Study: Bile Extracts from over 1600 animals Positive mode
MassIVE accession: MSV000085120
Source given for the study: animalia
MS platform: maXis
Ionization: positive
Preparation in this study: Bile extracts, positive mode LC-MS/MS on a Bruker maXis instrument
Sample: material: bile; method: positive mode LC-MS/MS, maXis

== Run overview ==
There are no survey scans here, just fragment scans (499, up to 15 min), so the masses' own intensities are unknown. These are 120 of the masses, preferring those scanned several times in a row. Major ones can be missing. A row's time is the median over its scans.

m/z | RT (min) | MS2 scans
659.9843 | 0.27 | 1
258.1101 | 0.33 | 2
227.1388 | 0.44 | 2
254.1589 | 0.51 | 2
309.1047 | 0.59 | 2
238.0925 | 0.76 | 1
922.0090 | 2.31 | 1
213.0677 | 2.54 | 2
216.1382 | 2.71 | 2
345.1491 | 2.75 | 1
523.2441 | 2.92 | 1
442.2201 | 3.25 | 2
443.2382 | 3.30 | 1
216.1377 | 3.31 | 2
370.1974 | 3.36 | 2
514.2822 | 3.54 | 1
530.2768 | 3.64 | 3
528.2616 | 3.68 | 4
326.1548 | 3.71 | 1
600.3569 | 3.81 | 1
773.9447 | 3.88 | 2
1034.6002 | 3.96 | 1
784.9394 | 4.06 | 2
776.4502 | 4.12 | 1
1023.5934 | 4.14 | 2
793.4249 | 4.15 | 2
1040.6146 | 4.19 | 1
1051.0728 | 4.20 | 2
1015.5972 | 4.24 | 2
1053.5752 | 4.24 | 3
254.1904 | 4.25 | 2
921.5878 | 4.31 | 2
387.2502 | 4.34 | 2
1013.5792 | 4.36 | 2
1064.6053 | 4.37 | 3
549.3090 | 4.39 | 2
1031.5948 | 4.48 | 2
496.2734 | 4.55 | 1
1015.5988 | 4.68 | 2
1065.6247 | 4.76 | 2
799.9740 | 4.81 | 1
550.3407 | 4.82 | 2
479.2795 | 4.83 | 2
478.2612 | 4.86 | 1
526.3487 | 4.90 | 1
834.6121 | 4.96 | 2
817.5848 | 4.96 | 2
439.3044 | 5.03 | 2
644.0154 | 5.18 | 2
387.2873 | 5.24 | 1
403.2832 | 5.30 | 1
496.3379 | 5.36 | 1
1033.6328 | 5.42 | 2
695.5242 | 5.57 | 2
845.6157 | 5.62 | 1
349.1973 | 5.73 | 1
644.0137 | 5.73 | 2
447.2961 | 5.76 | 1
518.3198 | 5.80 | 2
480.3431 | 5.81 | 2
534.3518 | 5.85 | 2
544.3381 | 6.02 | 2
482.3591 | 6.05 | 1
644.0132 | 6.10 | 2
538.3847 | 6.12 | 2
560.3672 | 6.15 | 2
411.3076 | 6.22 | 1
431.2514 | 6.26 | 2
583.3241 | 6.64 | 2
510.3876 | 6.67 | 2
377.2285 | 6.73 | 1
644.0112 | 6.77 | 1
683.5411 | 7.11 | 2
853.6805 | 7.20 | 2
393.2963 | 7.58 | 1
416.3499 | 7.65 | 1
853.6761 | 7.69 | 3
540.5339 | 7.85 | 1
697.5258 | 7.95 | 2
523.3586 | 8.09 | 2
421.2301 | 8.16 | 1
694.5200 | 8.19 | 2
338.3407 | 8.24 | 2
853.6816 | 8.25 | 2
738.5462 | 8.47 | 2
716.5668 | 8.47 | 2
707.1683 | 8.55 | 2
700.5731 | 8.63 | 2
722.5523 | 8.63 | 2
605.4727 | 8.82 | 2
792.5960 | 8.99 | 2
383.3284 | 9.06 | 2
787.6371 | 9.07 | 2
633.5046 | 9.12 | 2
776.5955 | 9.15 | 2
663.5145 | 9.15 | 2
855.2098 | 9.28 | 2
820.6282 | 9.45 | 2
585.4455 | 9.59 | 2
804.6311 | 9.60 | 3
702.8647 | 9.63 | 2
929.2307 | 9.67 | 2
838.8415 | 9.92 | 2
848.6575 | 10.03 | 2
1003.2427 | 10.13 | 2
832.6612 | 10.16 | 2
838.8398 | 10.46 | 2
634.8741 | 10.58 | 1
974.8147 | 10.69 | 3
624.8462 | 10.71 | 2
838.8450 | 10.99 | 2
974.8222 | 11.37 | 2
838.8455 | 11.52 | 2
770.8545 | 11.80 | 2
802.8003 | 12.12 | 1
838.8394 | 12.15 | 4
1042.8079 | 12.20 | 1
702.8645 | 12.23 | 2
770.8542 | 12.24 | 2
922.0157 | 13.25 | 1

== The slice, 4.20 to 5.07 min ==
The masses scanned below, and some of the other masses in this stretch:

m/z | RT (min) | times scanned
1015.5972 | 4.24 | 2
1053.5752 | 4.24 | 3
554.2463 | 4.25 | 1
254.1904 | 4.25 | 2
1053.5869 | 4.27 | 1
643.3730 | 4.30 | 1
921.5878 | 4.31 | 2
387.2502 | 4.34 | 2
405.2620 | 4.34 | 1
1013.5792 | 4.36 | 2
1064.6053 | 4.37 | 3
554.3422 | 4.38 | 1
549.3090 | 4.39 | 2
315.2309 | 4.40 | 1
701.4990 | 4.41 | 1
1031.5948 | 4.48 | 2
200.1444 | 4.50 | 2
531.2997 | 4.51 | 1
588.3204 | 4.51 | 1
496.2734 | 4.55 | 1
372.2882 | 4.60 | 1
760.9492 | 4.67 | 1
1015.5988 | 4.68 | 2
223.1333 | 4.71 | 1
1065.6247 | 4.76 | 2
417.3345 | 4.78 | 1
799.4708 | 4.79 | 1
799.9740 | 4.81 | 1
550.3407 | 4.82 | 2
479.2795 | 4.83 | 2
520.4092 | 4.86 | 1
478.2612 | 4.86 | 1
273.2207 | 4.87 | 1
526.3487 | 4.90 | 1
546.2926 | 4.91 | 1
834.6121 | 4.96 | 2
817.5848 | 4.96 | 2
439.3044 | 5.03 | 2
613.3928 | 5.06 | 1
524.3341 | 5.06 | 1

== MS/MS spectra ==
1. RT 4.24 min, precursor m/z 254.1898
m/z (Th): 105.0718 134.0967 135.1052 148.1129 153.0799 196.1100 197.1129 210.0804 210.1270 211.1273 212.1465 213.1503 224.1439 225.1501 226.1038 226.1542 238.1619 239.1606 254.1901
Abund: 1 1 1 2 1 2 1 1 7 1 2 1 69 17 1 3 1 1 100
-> Ion formula C18H24N+; adduct and structure open.
Assigned peaks:
- m/z 210.1270 C15H16N+ (C3H8 lost)
- m/z 224.1439 C16H18N+ (C2H6 lost)
- m/z 254.1901 C18H24N+ precursor

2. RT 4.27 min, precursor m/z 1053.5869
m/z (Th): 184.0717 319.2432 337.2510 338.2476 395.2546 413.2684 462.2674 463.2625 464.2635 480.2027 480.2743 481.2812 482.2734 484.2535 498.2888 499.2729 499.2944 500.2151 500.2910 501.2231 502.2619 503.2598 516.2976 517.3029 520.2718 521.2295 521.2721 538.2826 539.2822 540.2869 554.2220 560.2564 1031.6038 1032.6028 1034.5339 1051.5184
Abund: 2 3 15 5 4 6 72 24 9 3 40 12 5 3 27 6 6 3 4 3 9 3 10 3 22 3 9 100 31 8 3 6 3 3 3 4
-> Ion formula C52H90N2NaO14S2+; adduct and structure open. Likely class: Steroids and steroid derivatives.

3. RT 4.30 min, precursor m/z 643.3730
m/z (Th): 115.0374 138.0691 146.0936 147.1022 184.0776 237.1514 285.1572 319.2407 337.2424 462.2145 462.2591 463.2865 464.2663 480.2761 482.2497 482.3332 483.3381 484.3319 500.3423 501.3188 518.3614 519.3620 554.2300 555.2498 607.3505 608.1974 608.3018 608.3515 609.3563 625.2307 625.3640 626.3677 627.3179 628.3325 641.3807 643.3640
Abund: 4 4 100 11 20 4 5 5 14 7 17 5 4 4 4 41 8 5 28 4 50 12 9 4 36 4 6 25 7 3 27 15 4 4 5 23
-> C40H49F2N2O3+ fits the precursor's mass; [M+H]+ of C40H48F2N2O3. Structure not assigned.
Assigned peaks:
- m/z 147.1022 C7H15O3+
- m/z 337.2424 C20H31F2N2+
- m/z 607.3505 C40H45F2N2O+ (2 H2O lost)
- m/z 608.3515 C40H47FNO3+ (H2FN lost)
- m/z 625.3640 C40H47F2N2O2+ (H2O lost)
- m/z 643.3640 C40H49F2N2O3+ precursor

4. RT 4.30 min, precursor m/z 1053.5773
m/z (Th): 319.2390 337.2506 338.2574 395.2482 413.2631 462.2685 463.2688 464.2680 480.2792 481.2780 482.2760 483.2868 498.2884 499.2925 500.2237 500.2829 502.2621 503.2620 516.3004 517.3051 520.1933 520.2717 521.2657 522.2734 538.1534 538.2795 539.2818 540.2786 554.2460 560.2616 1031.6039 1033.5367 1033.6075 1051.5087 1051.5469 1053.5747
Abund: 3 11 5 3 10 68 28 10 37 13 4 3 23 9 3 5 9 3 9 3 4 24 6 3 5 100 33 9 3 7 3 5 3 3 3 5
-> Ion formula C52H90N2NaO14S2+; adduct and structure open.

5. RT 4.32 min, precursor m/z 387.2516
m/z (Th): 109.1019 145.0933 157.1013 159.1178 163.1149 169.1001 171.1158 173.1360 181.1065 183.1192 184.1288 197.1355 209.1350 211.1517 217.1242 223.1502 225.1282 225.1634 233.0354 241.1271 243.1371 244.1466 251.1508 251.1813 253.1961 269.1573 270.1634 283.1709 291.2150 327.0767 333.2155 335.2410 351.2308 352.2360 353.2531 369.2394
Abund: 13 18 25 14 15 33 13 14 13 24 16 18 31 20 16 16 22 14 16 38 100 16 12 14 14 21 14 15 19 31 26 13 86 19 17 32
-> Likely formula C24H34O4 ([M+H]+, ion C24H35O4+).
Assigned peaks:
- m/z 109.1019 C8H13+
- m/z 157.1013 C12H13+
- m/z 159.1178 C12H15+
- m/z 169.1001 C13H13+
- m/z 171.1158 C13H15+
- m/z 217.1242 C14H17O2+ (C10H18O2 lost)
- m/z 223.1502 C17H19+ (C7H16O4 lost)
- m/z 225.1282 C16H17O+ (C8H18O3 lost)
- m/z 225.1634 C17H21+ (C7H14O4 lost)
- m/z 243.1371 C16H19O2+ (C8H16O2 lost)
- m/z 251.1813 C19H23+ (C5H12O4 lost)
- m/z 253.1961 C19H25+ (C5H10O4 lost)
- m/z 283.1709 C19H23O2+ (C5H12O2 lost)
- m/z 351.2308 C24H31O2+ (2 H2O lost)
- m/z 369.2394 C24H33O3+ (H2O lost)

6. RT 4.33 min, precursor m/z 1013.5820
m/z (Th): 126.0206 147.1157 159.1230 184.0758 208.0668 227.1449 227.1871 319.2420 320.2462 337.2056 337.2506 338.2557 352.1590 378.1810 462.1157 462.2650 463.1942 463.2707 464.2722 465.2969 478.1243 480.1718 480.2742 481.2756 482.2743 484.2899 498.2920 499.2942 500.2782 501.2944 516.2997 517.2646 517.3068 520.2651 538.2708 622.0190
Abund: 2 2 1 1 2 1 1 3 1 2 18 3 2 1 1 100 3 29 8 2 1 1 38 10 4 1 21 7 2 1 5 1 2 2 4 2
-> Best ion formula, uncertain: C52H89N2O13S2+. Another ion of the same compound would help confirm this.

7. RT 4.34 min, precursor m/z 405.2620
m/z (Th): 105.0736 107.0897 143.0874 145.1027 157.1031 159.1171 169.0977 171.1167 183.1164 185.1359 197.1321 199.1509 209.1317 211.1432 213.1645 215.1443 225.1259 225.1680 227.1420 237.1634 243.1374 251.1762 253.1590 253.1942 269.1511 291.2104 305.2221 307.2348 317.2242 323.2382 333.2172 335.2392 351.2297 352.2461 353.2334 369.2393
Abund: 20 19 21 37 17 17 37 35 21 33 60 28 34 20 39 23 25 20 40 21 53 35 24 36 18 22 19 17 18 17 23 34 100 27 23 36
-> Likely formula C24H36O5 ([M+H]+, ion C24H37O5+).
Assigned peaks:
- m/z 145.1027 C11H13+
- m/z 159.1171 C12H15+
- m/z 171.1167 C13H15+
- m/z 183.1164 C14H15+
- m/z 197.1321 C15H17+
- m/z 209.1317 C16H17+
- m/z 213.1645 C16H21+ (C8H16O5 lost)
- m/z 215.1443 C15H19O+ (C9H18O4 lost)
- m/z 227.1420 C16H19O+ (C8H18O4 lost)
- m/z 243.1374 C16H19O2+ (C8H18O3 lost)
- m/z 253.1942 C19H25+ (C5H12O5 lost)
- m/z 291.2104 C22H27+
- m/z 323.2382 C23H31O+
- m/z 333.2172 C24H29O+
- m/z 351.2297 C24H31O2+ (3 H2O lost)
- m/z 369.2393 C24H33O3+ (2 H2O lost)

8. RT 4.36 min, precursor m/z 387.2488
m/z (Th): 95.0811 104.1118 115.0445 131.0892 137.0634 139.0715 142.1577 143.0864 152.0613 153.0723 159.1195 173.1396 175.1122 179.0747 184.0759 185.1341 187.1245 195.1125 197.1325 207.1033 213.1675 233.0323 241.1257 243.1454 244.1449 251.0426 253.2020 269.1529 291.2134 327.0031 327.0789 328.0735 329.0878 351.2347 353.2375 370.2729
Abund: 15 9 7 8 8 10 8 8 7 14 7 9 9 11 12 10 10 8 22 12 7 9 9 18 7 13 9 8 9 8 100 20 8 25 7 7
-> Ion formula C24H35O4+; adduct and structure open. This scan alone may not settle the call. Much of the strong signal is not assigned to this ion.

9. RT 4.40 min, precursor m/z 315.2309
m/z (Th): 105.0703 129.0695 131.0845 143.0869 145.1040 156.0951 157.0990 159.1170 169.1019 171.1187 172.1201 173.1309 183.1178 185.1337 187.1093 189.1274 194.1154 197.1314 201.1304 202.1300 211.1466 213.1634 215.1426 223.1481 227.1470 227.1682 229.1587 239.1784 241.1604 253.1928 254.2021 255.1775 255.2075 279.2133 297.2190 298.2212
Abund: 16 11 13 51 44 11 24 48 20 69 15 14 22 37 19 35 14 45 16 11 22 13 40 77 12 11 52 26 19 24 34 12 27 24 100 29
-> Ion formula C21H31O2+; adduct and structure open.
Assigned peaks:
- m/z 105.0703 C8H9+
- m/z 129.0695 C10H9+ (C11H22O2 lost)
- m/z 131.0845 C10H11+ (C11H20O2 lost)
- m/z 143.0869 C11H11+ (C10H20O2 lost)
- m/z 159.1170 C12H15+ (C9H16O2 lost)
- m/z 169.1019 C13H13+ (C8H18O2 lost)
- m/z 173.1309 C13H17+ (C8H14O2 lost)
- m/z 183.1178 C14H15+ (C7H16O2 lost)
- m/z 185.1337 C14H17+ (C7H14O2 lost)
- m/z 187.1093 C13H15O+ (C8H16O lost)
- m/z 189.1274 C13H17O+ (C8H14O lost)
- m/z 197.1314 C15H17+ (C6H14O2 lost)
- m/z 211.1466 C16H19+ (C5H12O2 lost)
- m/z 213.1634 C16H21+ (C5H10O2 lost)
- m/z 215.1426 C15H19O+ (C6H12O lost)
- m/z 229.1587 C16H21O+ (C5H10O lost)
- m/z 239.1784 C18H23+ (C3H8O2 lost)
- m/z 241.1604 C17H21O+ (C4H10O lost)
- m/z 253.1928 C19H25+ (C2H6O2 lost)
- m/z 255.2075 C19H27+ (C2H4O2 lost)
- m/z 279.2133 C21H27+ (2 H2O lost)
- m/z 297.2190 C21H29O+ (H2O lost)

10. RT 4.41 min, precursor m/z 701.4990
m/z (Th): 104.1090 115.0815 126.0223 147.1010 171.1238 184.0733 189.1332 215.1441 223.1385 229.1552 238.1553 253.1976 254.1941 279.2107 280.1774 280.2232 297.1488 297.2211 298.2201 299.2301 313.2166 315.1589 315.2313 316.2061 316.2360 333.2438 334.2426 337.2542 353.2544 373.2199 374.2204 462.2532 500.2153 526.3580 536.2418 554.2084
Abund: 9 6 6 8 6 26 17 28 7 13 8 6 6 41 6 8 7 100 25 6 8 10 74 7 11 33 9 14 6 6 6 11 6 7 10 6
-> Best ion formula, uncertain: C42H69O8+.
Assigned peaks:
- m/z 147.1010 C7H15O3+
- m/z 215.1441 C15H19O+
- m/z 253.1976 C19H25+
- m/z 279.2107 C21H27+
- m/z 297.1488 C19H21O3+
- m/z 297.2211 C21H29O+
- m/z 313.2166 C21H29O2+
- m/z 315.1589 C19H23O4+
- m/z 315.2313 C21H31O2+
- m/z 333.2438 C21H33O3+
- m/z 353.2544 C17H37O7+

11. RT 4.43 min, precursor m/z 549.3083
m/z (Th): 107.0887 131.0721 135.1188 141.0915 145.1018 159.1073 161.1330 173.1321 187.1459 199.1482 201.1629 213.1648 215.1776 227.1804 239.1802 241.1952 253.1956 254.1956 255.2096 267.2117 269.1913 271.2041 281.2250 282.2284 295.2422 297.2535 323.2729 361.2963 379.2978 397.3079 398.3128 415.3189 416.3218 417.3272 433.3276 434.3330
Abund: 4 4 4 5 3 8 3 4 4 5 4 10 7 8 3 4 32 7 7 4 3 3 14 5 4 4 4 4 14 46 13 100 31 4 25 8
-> Likely formula C27H48O9S ([M+H]+, ion C27H49O9S+). Likely class: Steroids and steroid derivatives.
Assigned peaks:
- m/z 141.0915 C8H13O2+
- m/z 199.1482 C15H19+
- m/z 215.1776 C16H23+
- m/z 255.2096 C19H27+
- m/z 281.2250 C21H29+
- m/z 379.2978 C24H43OS+ (C3H6O8 lost)
- m/z 415.3189 C24H47O3S+ (C3H2O6 lost)

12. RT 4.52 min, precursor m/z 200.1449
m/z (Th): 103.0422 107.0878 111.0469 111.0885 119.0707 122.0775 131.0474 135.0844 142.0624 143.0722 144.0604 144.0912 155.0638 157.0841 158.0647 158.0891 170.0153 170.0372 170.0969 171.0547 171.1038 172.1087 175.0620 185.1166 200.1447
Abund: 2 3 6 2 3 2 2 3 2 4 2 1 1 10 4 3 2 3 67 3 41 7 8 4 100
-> Candidate ion formulas, none certain: C14H18N+, score 0.31.

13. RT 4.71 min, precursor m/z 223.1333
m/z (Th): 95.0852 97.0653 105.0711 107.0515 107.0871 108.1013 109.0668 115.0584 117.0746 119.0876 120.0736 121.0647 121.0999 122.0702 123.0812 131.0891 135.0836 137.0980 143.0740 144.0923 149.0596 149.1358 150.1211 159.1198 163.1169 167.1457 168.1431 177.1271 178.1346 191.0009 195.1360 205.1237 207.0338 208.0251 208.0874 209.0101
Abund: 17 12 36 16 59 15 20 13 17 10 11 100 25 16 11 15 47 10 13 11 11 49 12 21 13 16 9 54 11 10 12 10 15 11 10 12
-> Ion formula C13H19O3+; adduct and structure open.
Assigned peaks:
- m/z 95.0852 C7H11+ (C6H8O3 lost)
- m/z 97.0653 C6H9O+ (C7H10O2 lost)
- m/z 105.0711 C8H9+ (C5H10O3 lost)
- m/z 107.0871 C8H11+ (C5H8O3 lost)
- m/z 121.0647 C8H9O+ (C5H10O2 lost)
- m/z 121.0999 C9H13+ (C4H6O3 lost)
- m/z 123.0812 C8H11O+ (C5H8O2 lost)
- m/z 149.0596 C9H9O2+ (C4H10O lost)
- m/z 177.1271 C12H17O+ (CH2O2 lost)
- m/z 195.1360 C12H19O2+ (CO lost)
- m/z 205.1237 C13H17O2+ (H2O lost)

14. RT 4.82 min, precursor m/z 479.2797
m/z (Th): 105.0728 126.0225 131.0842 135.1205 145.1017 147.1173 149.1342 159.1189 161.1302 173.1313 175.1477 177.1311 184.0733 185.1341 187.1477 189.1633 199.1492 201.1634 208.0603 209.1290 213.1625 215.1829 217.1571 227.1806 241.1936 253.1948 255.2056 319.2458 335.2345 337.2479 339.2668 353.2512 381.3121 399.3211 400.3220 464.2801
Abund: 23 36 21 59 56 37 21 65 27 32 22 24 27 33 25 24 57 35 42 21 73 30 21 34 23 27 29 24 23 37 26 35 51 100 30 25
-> Best ion formula, uncertain: C27H43O5S+.
Assigned peaks:
- m/z 105.0728 C5H13S+
- m/z 131.0842 C10H11+
- m/z 145.1017 C11H13+
- m/z 147.1173 C11H15+
- m/z 159.1189 C9H19S+
- m/z 173.1313 C13H17+
- m/z 175.1477 C13H19+
- m/z 177.1311 C9H21OS+
- m/z 187.1477 C14H19+
- m/z 189.1633 C14H21+
- m/z 201.1634 C15H21+
- m/z 213.1625 C16H21+
- m/z 215.1829 C13H27S+
- m/z 217.1571 C15H21O+
- m/z 241.1936 C18H25+
- m/z 253.1948 C19H25+
- m/z 335.2345 C24H31O+
- m/z 339.2668 C24H35O+ (C3H8O4S lost)
- m/z 353.2512 C21H37O2S+ (C6H6O3 lost)
- m/z 381.3121 C27H41O+ (H2O4S lost)
- m/z 399.3211 C27H43O2+ (SO3 lost)

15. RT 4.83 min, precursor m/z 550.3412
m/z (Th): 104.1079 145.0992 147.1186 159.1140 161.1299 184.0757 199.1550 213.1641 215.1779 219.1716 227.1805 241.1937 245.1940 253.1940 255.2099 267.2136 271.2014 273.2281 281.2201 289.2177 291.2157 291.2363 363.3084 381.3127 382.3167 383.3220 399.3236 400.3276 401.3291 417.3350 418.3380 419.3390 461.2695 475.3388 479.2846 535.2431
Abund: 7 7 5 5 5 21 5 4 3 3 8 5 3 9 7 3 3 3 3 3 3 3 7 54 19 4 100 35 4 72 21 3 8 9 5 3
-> Ion formula C27H52NO8S+; adduct and structure open.

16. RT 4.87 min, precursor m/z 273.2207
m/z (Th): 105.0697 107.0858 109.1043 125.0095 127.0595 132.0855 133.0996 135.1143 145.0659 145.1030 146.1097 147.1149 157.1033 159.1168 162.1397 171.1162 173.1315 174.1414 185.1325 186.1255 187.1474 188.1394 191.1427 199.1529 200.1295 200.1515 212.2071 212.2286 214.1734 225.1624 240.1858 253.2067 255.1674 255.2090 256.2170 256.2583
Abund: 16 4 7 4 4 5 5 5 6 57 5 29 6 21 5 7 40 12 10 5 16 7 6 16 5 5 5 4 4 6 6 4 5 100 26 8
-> Ion formula C19H29O+; adduct and structure open.
Assigned peaks:
- m/z 105.0697 C8H9+ (C11H20O lost)
- m/z 107.0858 C8H11+ (C11H18O lost)
- m/z 133.0996 C10H13+ (C9H16O lost)
- m/z 145.0659 C10H9O+ (C9H20 lost)
- m/z 147.1149 C11H15+ (C8H14O lost)
- m/z 159.1168 C12H15+ (C7H14O lost)
- m/z 171.1162 C13H15+ (C6H14O lost)
- m/z 173.1315 C13H17+ (C6H12O lost)
- m/z 185.1325 C14H17+ (C5H12O lost)
- m/z 187.1474 C14H19+ (C5H10O lost)
- m/z 191.1427 C13H19O+ (C6H10 lost)
- m/z 225.1624 C17H21+
- m/z 255.2090 C19H27+ (H2O lost)
Possible structures (probability):
- CC12CCC3C(CC=C4CCCCC43C)C1CCC2=O as [M+H]+ 0.06
- Androsterone, CC12CCC3C(CCC4CC(O)CCC43C)C1CCC2=O as [M+H-H2O]+ 0.05
- something else 0.89

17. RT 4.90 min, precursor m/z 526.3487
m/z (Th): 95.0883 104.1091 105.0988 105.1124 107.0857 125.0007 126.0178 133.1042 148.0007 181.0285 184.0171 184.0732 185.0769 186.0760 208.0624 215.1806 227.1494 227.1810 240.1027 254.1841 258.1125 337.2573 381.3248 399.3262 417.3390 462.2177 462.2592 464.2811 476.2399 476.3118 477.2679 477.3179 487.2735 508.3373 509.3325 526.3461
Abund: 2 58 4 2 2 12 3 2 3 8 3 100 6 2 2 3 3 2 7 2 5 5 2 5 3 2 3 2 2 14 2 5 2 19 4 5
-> Best ion formula, uncertain: C25H53NO8P+. Likely class: Glycerophospholipids.
Assigned peaks:
- m/z 125.0007 C2H6O4P+
- m/z 476.3118 C24H47NO6P+
- m/z 508.3373 C25H51NO7P+ (H2O lost)
- m/z 526.3461 C25H53NO8P+ precursor

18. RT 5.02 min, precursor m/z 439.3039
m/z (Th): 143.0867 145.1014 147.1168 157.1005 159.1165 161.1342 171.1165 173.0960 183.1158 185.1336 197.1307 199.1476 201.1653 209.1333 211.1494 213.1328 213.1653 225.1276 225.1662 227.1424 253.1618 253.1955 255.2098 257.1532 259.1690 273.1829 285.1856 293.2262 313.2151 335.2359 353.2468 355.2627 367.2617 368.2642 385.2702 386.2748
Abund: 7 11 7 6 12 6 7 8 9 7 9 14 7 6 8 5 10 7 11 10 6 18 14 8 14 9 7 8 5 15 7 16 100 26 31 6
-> Level 3: related to the [M+H]+ ion of 3alpha,6beta,7beta,12alpha-Tetrahydroxy-5beta-cholan-24-oic Acid, CC(CCC(=O)O)C1CCC2C3C(O)C(O)C4CC(O)CCC4(C)C3CC(O)C12C, with +CH2 (+14.0157 Da). That gives C25H42O6 ([M+H]+). The scaffold is a hypothesis.
Assigned peaks:
- m/z 143.0867 C11H11+
- m/z 145.1014 C11H13+
- m/z 147.1168 C11H15+
- m/z 157.1005 C12H13+
- m/z 159.1165 C12H15+
- m/z 171.1165 C13H15+
- m/z 183.1158 C14H15+
- m/z 185.1336 C14H17+
- m/z 197.1307 C15H17+
- m/z 199.1476 C15H19+
- m/z 209.1333 C16H17+
- m/z 211.1494 C16H19+
- m/z 213.1653 C16H21+
- m/z 227.1424 C16H19O+
- m/z 253.1618 C11H25O6+ (C14H18 lost)
- m/z 335.2359 C24H31O+
- m/z 353.2468 C24H33O2+
- m/z 355.2627 C24H35O2+
- m/z 367.2617 C25H35O2+
- m/z 385.2702 C25H37O3+ (3 H2O lost)

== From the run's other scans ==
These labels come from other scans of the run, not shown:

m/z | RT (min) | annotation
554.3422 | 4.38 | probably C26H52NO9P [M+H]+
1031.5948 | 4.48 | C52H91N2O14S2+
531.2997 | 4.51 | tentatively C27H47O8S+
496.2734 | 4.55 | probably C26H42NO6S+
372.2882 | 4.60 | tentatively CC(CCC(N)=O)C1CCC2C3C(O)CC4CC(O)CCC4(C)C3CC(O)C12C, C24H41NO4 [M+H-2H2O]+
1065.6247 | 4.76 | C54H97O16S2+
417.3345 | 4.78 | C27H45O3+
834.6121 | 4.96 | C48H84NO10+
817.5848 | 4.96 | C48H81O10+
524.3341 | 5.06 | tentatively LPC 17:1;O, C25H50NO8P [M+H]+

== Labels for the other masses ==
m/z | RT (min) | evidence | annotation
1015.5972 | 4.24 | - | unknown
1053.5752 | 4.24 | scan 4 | C52H90N2NaO14S2+
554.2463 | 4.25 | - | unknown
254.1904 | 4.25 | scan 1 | C18H24N+
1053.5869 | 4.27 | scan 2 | C52H90N2NaO14S2+
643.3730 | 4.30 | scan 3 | probably C40H48F2N2O3 [M+H]+
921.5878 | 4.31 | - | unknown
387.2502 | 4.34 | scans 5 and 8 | probably C24H34O4 [M+H]+
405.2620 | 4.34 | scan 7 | probably C24H36O5 [M+H]+
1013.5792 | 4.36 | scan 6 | tentatively C52H89N2O13S2+
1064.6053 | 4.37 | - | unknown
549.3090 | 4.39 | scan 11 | probably C27H48O9S [M+H]+
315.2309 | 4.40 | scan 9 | C21H31O2+
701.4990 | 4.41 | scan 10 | tentatively C42H69O8+
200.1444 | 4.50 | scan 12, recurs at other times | unknown (perhaps background, or a peak's tail)
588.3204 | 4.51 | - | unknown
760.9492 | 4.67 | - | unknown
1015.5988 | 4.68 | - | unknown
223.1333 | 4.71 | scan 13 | C13H19O3+
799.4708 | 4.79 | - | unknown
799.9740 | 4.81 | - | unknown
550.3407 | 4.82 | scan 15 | probably C27H52NO8S+
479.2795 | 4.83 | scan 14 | tentatively C27H43O5S+
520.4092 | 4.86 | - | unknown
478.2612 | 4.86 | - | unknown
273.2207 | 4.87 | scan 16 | C19H29O+
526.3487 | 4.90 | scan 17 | tentatively C25H53NO8P+
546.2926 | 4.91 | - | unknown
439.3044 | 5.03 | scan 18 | probably C25H42O6 [M+H]+
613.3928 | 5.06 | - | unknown